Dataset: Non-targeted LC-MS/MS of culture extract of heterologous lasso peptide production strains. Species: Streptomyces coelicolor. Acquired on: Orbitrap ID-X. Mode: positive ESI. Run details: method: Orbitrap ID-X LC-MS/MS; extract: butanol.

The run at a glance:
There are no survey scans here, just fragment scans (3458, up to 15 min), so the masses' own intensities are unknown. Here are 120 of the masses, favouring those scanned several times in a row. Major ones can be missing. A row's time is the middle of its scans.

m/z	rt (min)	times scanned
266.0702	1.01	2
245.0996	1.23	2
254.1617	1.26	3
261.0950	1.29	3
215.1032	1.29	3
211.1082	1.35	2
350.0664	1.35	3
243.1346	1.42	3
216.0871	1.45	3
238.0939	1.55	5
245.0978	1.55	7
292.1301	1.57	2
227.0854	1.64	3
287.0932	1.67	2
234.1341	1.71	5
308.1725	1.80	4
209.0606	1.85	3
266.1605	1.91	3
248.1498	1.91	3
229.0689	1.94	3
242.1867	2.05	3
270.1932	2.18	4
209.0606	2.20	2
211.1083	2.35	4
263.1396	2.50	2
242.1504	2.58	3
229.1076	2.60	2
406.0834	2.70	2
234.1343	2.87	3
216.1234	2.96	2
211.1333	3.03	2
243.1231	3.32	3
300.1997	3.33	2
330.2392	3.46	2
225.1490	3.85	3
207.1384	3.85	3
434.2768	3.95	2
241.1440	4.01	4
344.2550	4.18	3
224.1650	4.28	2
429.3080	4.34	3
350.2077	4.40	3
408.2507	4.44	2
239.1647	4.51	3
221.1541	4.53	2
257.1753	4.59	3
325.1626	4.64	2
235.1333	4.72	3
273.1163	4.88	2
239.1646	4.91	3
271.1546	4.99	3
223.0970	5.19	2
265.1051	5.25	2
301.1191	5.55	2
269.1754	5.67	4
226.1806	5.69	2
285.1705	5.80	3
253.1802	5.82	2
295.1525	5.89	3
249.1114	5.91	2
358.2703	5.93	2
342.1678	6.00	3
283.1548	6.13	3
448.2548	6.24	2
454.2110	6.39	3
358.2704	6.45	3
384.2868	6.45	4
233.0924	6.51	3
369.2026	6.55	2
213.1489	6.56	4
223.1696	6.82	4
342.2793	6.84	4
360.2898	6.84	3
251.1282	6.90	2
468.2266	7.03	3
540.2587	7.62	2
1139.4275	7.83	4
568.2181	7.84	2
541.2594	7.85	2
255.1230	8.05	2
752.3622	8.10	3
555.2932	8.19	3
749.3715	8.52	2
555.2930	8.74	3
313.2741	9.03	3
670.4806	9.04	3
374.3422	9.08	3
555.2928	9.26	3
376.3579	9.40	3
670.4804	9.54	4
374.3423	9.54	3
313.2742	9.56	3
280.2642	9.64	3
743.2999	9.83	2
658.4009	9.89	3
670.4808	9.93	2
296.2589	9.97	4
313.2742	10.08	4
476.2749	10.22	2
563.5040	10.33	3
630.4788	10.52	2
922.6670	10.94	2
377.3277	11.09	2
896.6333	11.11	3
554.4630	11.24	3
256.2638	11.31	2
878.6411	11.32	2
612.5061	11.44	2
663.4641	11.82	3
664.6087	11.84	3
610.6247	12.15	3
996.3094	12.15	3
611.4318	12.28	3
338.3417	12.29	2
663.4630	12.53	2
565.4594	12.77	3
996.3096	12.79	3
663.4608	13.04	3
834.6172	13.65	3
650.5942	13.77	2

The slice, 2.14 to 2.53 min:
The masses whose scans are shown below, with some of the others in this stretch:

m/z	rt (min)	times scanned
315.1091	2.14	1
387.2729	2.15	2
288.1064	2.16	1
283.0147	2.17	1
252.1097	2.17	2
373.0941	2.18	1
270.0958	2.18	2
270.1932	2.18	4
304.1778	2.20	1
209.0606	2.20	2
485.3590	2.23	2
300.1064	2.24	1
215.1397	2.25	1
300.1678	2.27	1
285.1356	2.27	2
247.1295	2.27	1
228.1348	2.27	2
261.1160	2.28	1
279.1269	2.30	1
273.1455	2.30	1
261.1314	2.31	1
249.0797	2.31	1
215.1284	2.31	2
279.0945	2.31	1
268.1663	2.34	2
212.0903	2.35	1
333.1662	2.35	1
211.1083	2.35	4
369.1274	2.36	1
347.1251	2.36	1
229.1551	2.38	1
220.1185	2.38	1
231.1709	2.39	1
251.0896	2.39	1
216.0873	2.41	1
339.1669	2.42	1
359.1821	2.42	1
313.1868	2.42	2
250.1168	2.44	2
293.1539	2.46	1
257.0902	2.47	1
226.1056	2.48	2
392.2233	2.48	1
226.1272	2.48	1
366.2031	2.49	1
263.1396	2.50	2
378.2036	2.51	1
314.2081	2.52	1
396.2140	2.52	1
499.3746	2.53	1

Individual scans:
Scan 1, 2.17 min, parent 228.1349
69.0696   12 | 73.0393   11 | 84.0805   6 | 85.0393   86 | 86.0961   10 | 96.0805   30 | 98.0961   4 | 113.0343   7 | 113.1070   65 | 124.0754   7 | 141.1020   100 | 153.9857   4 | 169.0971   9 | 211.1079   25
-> C10H18N3O3+; most likely C10H17N3O3 as [M+H]+. No structure assigned. Class: Carboxylic acids and derivatives.
Structure candidates for C10H17N3O3 [M+H]+, most likely first:
  Cordycedipeptide A, CCC(C)C1NC(=O)C(CC(N)=O)NC1=O 0.38
  CC(C)CC1NC(=O)C(CC(N)=O)NC1=O 0.18
  something else 0.44
Annotated peaks:
  211.1079 = C10H15N2O3+ (loss of NH3)
  169.0971 = C8H13N2O2+ (loss of C2H5NO)
  141.1020 = C7H13N2O+ (loss of C3H5NO2)
  124.0754 = C7H10NO+
  113.1070 = C6H13N2+
  113.0343 = C4H5N2O2+
  96.0805 = C6H10N+
  86.0961 = C5H12N+
  85.0393 = C3H5N2O+
  84.0805 = C5H10N+
  73.0393 = C2H5N2O+
  69.0696 = C5H9+

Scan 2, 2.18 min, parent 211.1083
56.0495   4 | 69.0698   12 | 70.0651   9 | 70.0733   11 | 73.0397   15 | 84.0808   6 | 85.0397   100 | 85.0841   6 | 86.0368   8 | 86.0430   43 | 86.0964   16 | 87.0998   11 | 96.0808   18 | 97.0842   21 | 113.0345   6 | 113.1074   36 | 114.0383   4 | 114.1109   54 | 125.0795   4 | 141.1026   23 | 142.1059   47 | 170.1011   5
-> Appears at about the same time as scan 1, and the two masses fit one molecule, C10H17N3O3, as [M+H]+ there and [M+H-NH3]+ here. So this ion is probably C10H15N2O3+.
Annotated peaks:
  141.1026 = C7H13N2O+ (loss of C3H2O2)
  113.1074 = C6H13N2+ (loss of C4H2O3)
  113.0345 = C4H5N2O2+ (loss of C6H10O)
  96.0808 = C6H10N+
  86.0964 = C5H12N+
  85.0397 = C3H5N2O+
  84.0808 = C5H10N+
  73.0397 = C2H5N2O+
  70.0651 = C4H8N+
  69.0698 = C5H9+

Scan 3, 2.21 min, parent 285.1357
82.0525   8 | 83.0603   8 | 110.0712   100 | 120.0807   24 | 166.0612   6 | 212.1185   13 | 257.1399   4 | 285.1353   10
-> Likely CYCLO(-HIS-PHE), O=C1NC(Cc2cnc[nH]2)C(=O)NC1Cc1ccccc1 or a close isomer (C15H16N4O2, [M+H]+). Class: Carboxylic acids and derivatives.
Annotated peaks:
  285.1353 = C15H17N4O2+ precursor
  212.1185 = C13H14N3+ (loss of C2H3NO2)
  166.0612 = C7H8N3O2+
  120.0807 = C8H10N+
  110.0712 = C5H8N3+
  83.0603 = C4H7N2+

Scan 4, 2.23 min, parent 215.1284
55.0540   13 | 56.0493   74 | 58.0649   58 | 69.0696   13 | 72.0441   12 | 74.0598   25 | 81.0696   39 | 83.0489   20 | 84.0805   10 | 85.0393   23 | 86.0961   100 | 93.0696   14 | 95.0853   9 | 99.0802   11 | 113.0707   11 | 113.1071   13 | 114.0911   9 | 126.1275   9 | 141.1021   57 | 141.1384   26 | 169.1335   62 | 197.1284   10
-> Losses from the precursor: C6H10O4 to 69.0696. Fragments with one fitting formula: 169.1335 C9H17N2O+, 113.1071 C6H13N2+, 99.0802 C6H11O+, 95.0853 C7H11+, 93.0696 C7H9+, 86.0961 C5H12N+, 84.0805 C5H10N+, 83.0489 C5H7O+, 81.0696 C6H9+, 69.0696 C5H9+, 58.0649 C3H8N+, 56.0493 C3H6N+, 55.0540 C4H7+. Formula: undetermined. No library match.

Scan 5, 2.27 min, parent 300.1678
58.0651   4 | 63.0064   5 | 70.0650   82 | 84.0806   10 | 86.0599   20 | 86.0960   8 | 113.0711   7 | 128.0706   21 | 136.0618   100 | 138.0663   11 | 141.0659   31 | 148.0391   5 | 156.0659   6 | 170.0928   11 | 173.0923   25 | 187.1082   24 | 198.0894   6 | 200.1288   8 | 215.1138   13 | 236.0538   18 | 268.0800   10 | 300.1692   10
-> Fragments with one fitting formula: 173.0923 C7H13N2O3+, 141.0659 C6H9N2O2+, 138.0663 C6H8N3O+, 136.0618 C5H6N5+, 128.0706 C6H10NO2+, 113.0711 C5H9N2O+, 86.0960 C5H12N+, 86.0599 C4H8NO+, 84.0806 C5H10N+, 70.0650 C4H8N+. Formula candidates: C12H22N5O4+, score 0.09. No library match.

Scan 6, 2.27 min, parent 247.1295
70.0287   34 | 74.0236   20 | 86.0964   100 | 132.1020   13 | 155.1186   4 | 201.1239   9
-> C10H19N2O5+; most likely C10H18N2O5 as [M+H]+. No structure assigned.
Structure candidates for C10H18N2O5 [M+H]+, most likely first:
  beta-Aspartylleucine, CC(C)CC(NC(=O)CC(N)C(=O)O)C(=O)O 0.43
  Asp-Ile, CCC(C)C(NC(=O)C(N)CC(=O)O)C(=O)O 0.03
  something else 0.54
Annotated peaks:
  201.1239 = C9H17N2O3+ (loss of CH2O2)
  132.1020 = C6H14NO2+
  86.0964 = C5H12N+
  74.0236 = C2H4NO2+
  70.0287 = C3H4NO+

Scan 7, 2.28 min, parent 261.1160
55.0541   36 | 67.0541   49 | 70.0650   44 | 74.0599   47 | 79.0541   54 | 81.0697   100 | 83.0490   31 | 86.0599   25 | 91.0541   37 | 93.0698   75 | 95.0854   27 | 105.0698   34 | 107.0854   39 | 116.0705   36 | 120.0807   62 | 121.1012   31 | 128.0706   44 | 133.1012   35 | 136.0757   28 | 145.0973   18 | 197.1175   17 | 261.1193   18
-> Fragments with one fitting formula: 133.1012 C10H13+, 121.1012 C9H13+, 120.0807 C8H10N+, 107.0854 C8H11+, 105.0698 C8H9+, 95.0854 C7H11+, 93.0698 C7H9+, 91.0541 C7H7+, 83.0490 C5H7O+, 81.0697 C6H9+, 79.0541 C6H7+, 74.0599 C3H8NO+, 70.0650 C4H8N+, 67.0541 C5H7+, 55.0541 C4H7+. Formula candidates: C15H18ClN2+, score 0.21. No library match.

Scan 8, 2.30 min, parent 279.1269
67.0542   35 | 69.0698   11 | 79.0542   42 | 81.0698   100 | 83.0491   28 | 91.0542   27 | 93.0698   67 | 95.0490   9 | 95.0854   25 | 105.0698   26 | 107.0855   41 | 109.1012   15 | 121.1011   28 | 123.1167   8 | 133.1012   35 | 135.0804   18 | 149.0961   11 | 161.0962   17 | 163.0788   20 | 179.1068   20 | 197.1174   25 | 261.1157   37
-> Losses from the precursor: H2O to 261.1157. Formula candidates: C12H23O5S+, score 0.84. The first would be C12H22O5S as [M+H]+. Under C12H23O5S+: fragments: 261.1157 C12H21O4S+, 197.1174 C11H17O3+, 179.1068 C11H15O2+, 163.0788 C7H15O2S+, 161.0962 C11H13O+, 149.0961 C10H13O+, 135.0804 C9H11O+, 133.1012 C10H13+, 123.1167 C9H15+, 121.1011 C9H13+, 109.1012 C8H13+, 107.0855 C8H11+, 105.0698 C8H9+, 95.0854 C7H11+, 95.0490 C6H7O+, 93.0698 C7H9+, 91.0542 C7H7+, 83.0491 C5H7O+, 81.0698 C6H9+, 79.0542 C6H7+, 69.0698 C5H9+, 67.0542 C5H7+. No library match.

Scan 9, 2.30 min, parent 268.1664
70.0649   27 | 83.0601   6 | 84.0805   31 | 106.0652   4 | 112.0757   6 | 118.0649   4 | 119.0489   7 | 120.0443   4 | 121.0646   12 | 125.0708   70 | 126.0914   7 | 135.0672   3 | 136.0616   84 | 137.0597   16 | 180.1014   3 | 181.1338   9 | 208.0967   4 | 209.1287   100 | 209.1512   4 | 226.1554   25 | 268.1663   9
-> Tentative composition C13H22N3O3+.
Annotated peaks:
  268.1663 = C13H22N3O3+ precursor
  226.1554 = C11H20N3O2+ (loss of C2H2O)
  209.1287 = C11H17N2O2+ (loss of C2H5NO)
  208.0967 = C11H14NO3+ (loss of C2H8N2)
  181.1338 = C10H17N2O+ (loss of C3H5NO2)
  137.0597 = C8H9O2+
  126.0914 = C7H12NO+
  125.0708 = C6H9N2O+
  121.0646 = C8H9O+
  120.0443 = C7H6NO+
  119.0489 = C8H7O+
  112.0757 = C6H10NO+
  106.0652 = C7H8N+
  84.0805 = C5H10N+
  83.0601 = C4H7N2+
  70.0649 = C4H8N+

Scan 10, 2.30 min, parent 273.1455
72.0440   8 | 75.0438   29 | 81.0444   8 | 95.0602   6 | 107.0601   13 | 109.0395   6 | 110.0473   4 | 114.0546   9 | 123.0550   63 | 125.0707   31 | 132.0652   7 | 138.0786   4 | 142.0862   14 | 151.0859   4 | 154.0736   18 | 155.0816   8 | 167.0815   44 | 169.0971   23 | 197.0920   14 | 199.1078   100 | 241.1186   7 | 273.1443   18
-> Fragments with one fitting formula: 169.0971 C8H13N2O2+, 167.0815 C8H11N2O2+, 155.0816 C7H11N2O2+, 142.0862 C7H12NO2+, 132.0652 C5H10NO3+, 125.0707 C6H9N2O+, 123.0550 C6H7N2O+, 114.0546 C5H8NO2+, 109.0395 C5H5N2O+, 107.0601 C6H7N2+, 95.0602 C5H7N2+, 81.0444 C4H5N2+, 75.0438 C3H7O2+, 72.0440 C3H6NO+. Formula candidates: C12H21N2O5+, score 0.31. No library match.

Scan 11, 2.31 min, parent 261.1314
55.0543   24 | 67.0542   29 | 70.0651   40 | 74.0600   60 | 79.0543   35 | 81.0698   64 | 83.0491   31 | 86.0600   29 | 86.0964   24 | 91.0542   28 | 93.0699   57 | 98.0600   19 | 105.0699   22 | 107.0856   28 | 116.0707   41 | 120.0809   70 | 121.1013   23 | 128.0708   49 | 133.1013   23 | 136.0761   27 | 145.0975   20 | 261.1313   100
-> Fragments with one fitting formula: 145.0975 C6H13N2O2+, 136.0761 C8H10NO+, 133.1013 C10H13+, 128.0708 C6H10NO2+, 121.1013 C9H13+, 120.0809 C8H10N+, 116.0707 C5H10NO2+, 107.0856 C8H11+, 105.0699 C8H9+, 98.0600 C5H8NO+, 93.0699 C7H9+, 91.0542 C7H7+, 86.0964 C5H12N+, 86.0600 C4H8NO+, 83.0491 C5H7O+, 81.0698 C6H9+, 79.0543 C6H7+, 74.0600 C3H8NO+, 70.0651 C4H8N+, 67.0542 C5H7+, 55.0543 C4H7+. Formula: undetermined. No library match.

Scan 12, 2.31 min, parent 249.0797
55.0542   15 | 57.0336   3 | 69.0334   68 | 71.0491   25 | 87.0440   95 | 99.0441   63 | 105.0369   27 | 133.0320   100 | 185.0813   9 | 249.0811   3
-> Formula only (level 4): C10H16O5S, [M+H]+.
Annotated peaks:
  249.0811 = C10H17O5S+ precursor
  185.0813 = C9H13O4+ (loss of CH4OS)
  133.0320 = C5H9O2S+
  105.0369 = C4H9OS+
  99.0441 = C5H7O2+
  87.0440 = C4H7O2+
  71.0491 = C4H7O+
  69.0334 = C4H5O+
  55.0542 = C4H7+

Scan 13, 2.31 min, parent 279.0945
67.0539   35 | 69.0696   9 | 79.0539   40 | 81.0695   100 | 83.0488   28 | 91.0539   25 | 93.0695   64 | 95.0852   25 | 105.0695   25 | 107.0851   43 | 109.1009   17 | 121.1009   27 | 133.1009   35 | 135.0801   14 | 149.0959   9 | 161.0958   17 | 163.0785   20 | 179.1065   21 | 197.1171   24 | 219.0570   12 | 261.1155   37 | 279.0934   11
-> Tentative composition C18H16OP+. A better scan would help confirm this.

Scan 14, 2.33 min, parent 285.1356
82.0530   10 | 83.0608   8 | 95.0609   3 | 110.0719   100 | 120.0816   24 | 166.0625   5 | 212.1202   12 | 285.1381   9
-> Likely CYCLO(-HIS-PHE), O=C1NC(Cc2cnc[nH]2)C(=O)NC1Cc1ccccc1 or a close isomer (C15H16N4O2, [M+H]+).
Annotated peaks:
  120.0816 = C8H10N+
  110.0719 = C5H8N3+
  83.0608 = C4H7N2+

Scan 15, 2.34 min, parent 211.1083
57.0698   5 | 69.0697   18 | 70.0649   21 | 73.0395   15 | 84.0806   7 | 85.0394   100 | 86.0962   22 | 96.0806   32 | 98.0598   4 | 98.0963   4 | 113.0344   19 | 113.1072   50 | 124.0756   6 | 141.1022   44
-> Comes out with scan 1, and together they fit one molecule, C10H17N3O3, as [M+H]+ there and [M+H-NH3]+ here. The ion is then C10H15N2O3+.
Structure candidates for C10H14N2O3 [M+H]+, most likely first:
  1-acetyl-3-(2-methylpropylidene)piperazine-2,5-dione, CC(=O)N1CC(=O)NC(=CC(C)C)C1=O 0.15
  something else 0.85
Annotated peaks:
  141.1022 = C7H13N2O+ (loss of C3H2O2)
  124.0756 = C7H10NO+ (loss of C3H5NO2)
  113.1072 = C6H13N2+ (loss of C4H2O3)
  113.0344 = C4H5N2O2+ (loss of C6H10O)
  98.0598 = C5H8NO+
  96.0806 = C6H10N+
  86.0962 = C5H12N+
  85.0394 = C3H5N2O+
  84.0806 = C5H10N+
  73.0395 = C2H5N2O+
  70.0649 = C4H8N+
  69.0697 = C5H9+
  57.0698 = C4H9+

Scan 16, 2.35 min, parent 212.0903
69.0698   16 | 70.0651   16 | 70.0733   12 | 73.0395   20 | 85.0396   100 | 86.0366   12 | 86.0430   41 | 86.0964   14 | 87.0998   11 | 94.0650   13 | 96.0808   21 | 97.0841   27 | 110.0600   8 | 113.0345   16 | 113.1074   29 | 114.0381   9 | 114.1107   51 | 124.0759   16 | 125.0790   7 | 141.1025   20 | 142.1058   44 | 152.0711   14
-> Fragments with one fitting formula: 152.0711 C8H10NO2+, 124.0759 C7H10NO+, 110.0600 C6H8NO+, 96.0808 C6H10N+, 94.0650 C6H8N+, 86.0964 C5H12N+, 73.0395 C2H5N2O+, 70.0651 C4H8N+, 69.0698 C5H9+. Formula: undetermined. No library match.

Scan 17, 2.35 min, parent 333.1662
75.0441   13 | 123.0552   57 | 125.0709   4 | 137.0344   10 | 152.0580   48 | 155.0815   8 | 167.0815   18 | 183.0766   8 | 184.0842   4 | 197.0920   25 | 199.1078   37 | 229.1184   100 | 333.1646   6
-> Fragments with one fitting formula: 167.0815 C8H11N2O2+, 155.0815 C7H11N2O2+, 123.0552 C6H7N2O+, 75.0441 C3H7O2+. Formula: undetermined. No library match.

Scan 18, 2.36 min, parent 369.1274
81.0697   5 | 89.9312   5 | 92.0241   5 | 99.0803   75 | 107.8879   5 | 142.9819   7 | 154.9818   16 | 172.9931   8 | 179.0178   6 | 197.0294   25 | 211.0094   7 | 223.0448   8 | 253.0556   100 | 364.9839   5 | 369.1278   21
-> Formula candidates: C14H22N2NaO8+, score 0.52. The first would be C14H22N2O8 as [M+Na]+. Under C14H22N2NaO8+: assigned ions: 223.0448 C7H11O8+, 197.0294 C5H9O8+, 179.0178 C5H7O7+, 99.0803 C6H11O+, 81.0697 C6H9+. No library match.

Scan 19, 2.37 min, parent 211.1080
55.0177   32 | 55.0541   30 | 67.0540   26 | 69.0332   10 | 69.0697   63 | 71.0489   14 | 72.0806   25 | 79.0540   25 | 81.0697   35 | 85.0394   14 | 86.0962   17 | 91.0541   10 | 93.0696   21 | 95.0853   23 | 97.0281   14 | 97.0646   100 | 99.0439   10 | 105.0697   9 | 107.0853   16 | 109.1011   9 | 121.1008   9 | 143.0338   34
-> Comes out with scan 1, and together they fit one molecule, C10H17N3O3, as [M+H]+ there and [M+H-NH3]+ here. That would make the ion C10H15N2O3+.
Annotated peaks:
  121.1008 = C9H13+ (loss of CH2N2O3)
  109.1011 = C8H13+
  107.0853 = C8H11+
  105.0697 = C8H9+
  99.0439 = C5H7O2+
  97.0646 = C6H9O+
  97.0281 = C5H5O2+
  95.0853 = C7H11+
  93.0696 = C7H9+
  91.0541 = C7H7+
  86.0962 = C5H12N+
  85.0394 = C3H5N2O+
  81.0697 = C6H9+
  79.0540 = C6H7+
  72.0806 = C4H10N+
  71.0489 = C4H7O+
  69.0697 = C5H9+
  69.0332 = C4H5O+
  67.0540 = C5H7+
  55.0541 = C4H7+
  55.0177 = C3H3O+

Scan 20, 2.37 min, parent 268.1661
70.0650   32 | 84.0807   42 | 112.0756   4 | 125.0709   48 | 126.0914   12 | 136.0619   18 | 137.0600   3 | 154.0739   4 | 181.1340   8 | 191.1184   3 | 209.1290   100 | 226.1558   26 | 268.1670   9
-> Tentative composition C13H22N3O3+.
Annotated peaks:
  268.1670 = C13H22N3O3+ precursor
  209.1290 = C11H17N2O2+ (loss of C2H5NO)
  181.1340 = C10H17N2O+ (loss of C3H5NO2)
  126.0914 = C7H12NO+
  125.0709 = C6H9N2O+
  84.0807 = C5H10N+
  70.0650 = C4H8N+

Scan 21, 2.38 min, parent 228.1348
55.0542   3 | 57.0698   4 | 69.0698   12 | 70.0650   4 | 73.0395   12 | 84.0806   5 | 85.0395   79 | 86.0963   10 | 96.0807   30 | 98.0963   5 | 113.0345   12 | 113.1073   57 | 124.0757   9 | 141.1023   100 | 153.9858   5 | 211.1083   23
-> C10H18N3O3+; most likely C10H17N3O3 as [M+H]+. No structure assigned.
Structure candidates for C10H17N3O3 [M+H]+, most likely first:
  Cordycedipeptide A, CCC(C)C1NC(=O)C(CC(N)=O)NC1=O 0.38
  CC(C)CC1NC(=O)C(CC(N)=O)NC1=O 0.18
  something else 0.44
Annotated peaks:
  211.1083 = C10H15N2O3+ (loss of NH3)
  141.1023 = C7H13N2O+ (loss of C3H5NO2)
  124.0757 = C7H10NO+
  113.1073 = C6H13N2+
  113.0345 = C4H5N2O2+
  98.0963 = C6H12N+
  96.0807 = C6H10N+
  86.0963 = C5H12N+
  85.0395 = C3H5N2O+
  84.0806 = C5H10N+
  73.0395 = C2H5N2O+
  70.0650 = C4H8N+
  69.0698 = C5H9+

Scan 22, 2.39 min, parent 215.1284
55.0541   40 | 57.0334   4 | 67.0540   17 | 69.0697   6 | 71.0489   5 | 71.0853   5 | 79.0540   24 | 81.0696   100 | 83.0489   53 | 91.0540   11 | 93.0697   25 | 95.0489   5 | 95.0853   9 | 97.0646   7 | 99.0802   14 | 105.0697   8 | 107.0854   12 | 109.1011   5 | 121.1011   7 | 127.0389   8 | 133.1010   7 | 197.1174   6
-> C11H19O4+; most likely C11H18O4 as [M+H]+. No structure assigned.
Annotated peaks:
  197.1174 = C11H17O3+ (loss of H2O)
  133.1010 = C10H13+
  127.0389 = C6H7O3+ (loss of C5H12O)
  121.1011 = C9H13+ (loss of C2H6O4)
  109.1011 = C8H13+
  107.0854 = C8H11+
  105.0697 = C8H9+
  99.0802 = C6H11O+
  97.0646 = C6H9O+
  95.0853 = C7H11+
  95.0489 = C6H7O+
  93.0697 = C7H9+
  91.0540 = C7H7+
  83.0489 = C5H7O+
  81.0696 = C6H9+
  79.0540 = C6H7+
  71.0853 = C5H11+
  71.0489 = C4H7O+
  69.0697 = C5H9+
  67.0540 = C5H7+
  57.0334 = C3H5O+
  55.0541 = C4H7+

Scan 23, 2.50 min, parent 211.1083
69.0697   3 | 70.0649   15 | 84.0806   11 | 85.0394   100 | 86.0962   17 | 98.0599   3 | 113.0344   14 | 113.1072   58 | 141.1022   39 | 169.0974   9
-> This mass peaks at the same time as that of scan 1, and together they fit one molecule, C10H17N3O3, as [M+H]+ there and [M+H-NH3]+ here. The ion is then C10H15N2O3+.
Annotated peaks:
  169.0974 = C8H13N2O2+ (loss of C2H2O)
  141.1022 = C7H13N2O+ (loss of C3H2O2)
  113.1072 = C6H13N2+ (loss of C4H2O3)
  113.0344 = C4H5N2O2+ (loss of C6H10O)
  86.0962 = C5H12N+
  85.0394 = C3H5N2O+
  84.0806 = C5H10N+
  70.0649 = C4H8N+

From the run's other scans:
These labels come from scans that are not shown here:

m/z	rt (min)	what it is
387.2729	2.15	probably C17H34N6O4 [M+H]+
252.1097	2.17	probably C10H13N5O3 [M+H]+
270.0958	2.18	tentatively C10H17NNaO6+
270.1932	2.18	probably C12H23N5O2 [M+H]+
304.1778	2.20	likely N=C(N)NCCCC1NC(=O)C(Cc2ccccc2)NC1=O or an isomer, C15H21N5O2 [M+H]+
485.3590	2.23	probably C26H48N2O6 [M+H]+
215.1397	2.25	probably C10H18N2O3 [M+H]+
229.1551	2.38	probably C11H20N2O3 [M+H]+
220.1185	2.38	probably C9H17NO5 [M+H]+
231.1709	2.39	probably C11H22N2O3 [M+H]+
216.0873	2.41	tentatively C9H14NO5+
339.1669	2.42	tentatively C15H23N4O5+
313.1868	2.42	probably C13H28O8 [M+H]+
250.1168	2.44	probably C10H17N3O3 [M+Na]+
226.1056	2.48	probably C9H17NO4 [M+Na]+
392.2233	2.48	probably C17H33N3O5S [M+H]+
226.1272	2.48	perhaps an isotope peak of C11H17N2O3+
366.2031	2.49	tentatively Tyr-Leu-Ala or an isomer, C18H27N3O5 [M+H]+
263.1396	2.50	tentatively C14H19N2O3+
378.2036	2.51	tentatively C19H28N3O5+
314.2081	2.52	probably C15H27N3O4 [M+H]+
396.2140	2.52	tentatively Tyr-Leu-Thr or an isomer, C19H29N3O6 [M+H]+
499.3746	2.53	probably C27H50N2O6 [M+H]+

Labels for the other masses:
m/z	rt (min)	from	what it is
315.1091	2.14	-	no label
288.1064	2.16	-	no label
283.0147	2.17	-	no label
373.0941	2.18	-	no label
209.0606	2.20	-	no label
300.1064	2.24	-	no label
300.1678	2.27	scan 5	no label
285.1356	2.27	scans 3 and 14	likely CYCLO(-HIS-PHE) or an isomer, C15H16N4O2 [M+H]+
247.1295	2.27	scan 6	probably C10H18N2O5 [M+H]+
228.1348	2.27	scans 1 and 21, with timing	probably [M+NH4]+ of the molecule that gives 211.1083 (C10H14N2O3)
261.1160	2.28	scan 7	no label
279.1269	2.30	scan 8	no label
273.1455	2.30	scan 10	no label
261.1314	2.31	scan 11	no label
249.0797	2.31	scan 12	probably C10H16O5S [M+H]+
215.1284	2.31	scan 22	probably C11H18O4 [M+H]+
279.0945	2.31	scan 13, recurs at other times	tentatively C18H16OP+ (perhaps background, or a peak's tail)
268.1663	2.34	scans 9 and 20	tentatively C13H22N3O3+
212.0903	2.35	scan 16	no label
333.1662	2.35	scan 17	no label
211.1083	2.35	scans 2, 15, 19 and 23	probably C10H14N2O3 [M+H]+
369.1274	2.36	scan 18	no label
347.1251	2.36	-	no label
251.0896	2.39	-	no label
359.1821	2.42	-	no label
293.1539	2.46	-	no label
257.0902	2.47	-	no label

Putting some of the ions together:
- At 2.35 min, 2 masses probably come from one molecule, C10H14N2O3: 211.1083 [M+H]+ and 228.1348 [M+NH4]+.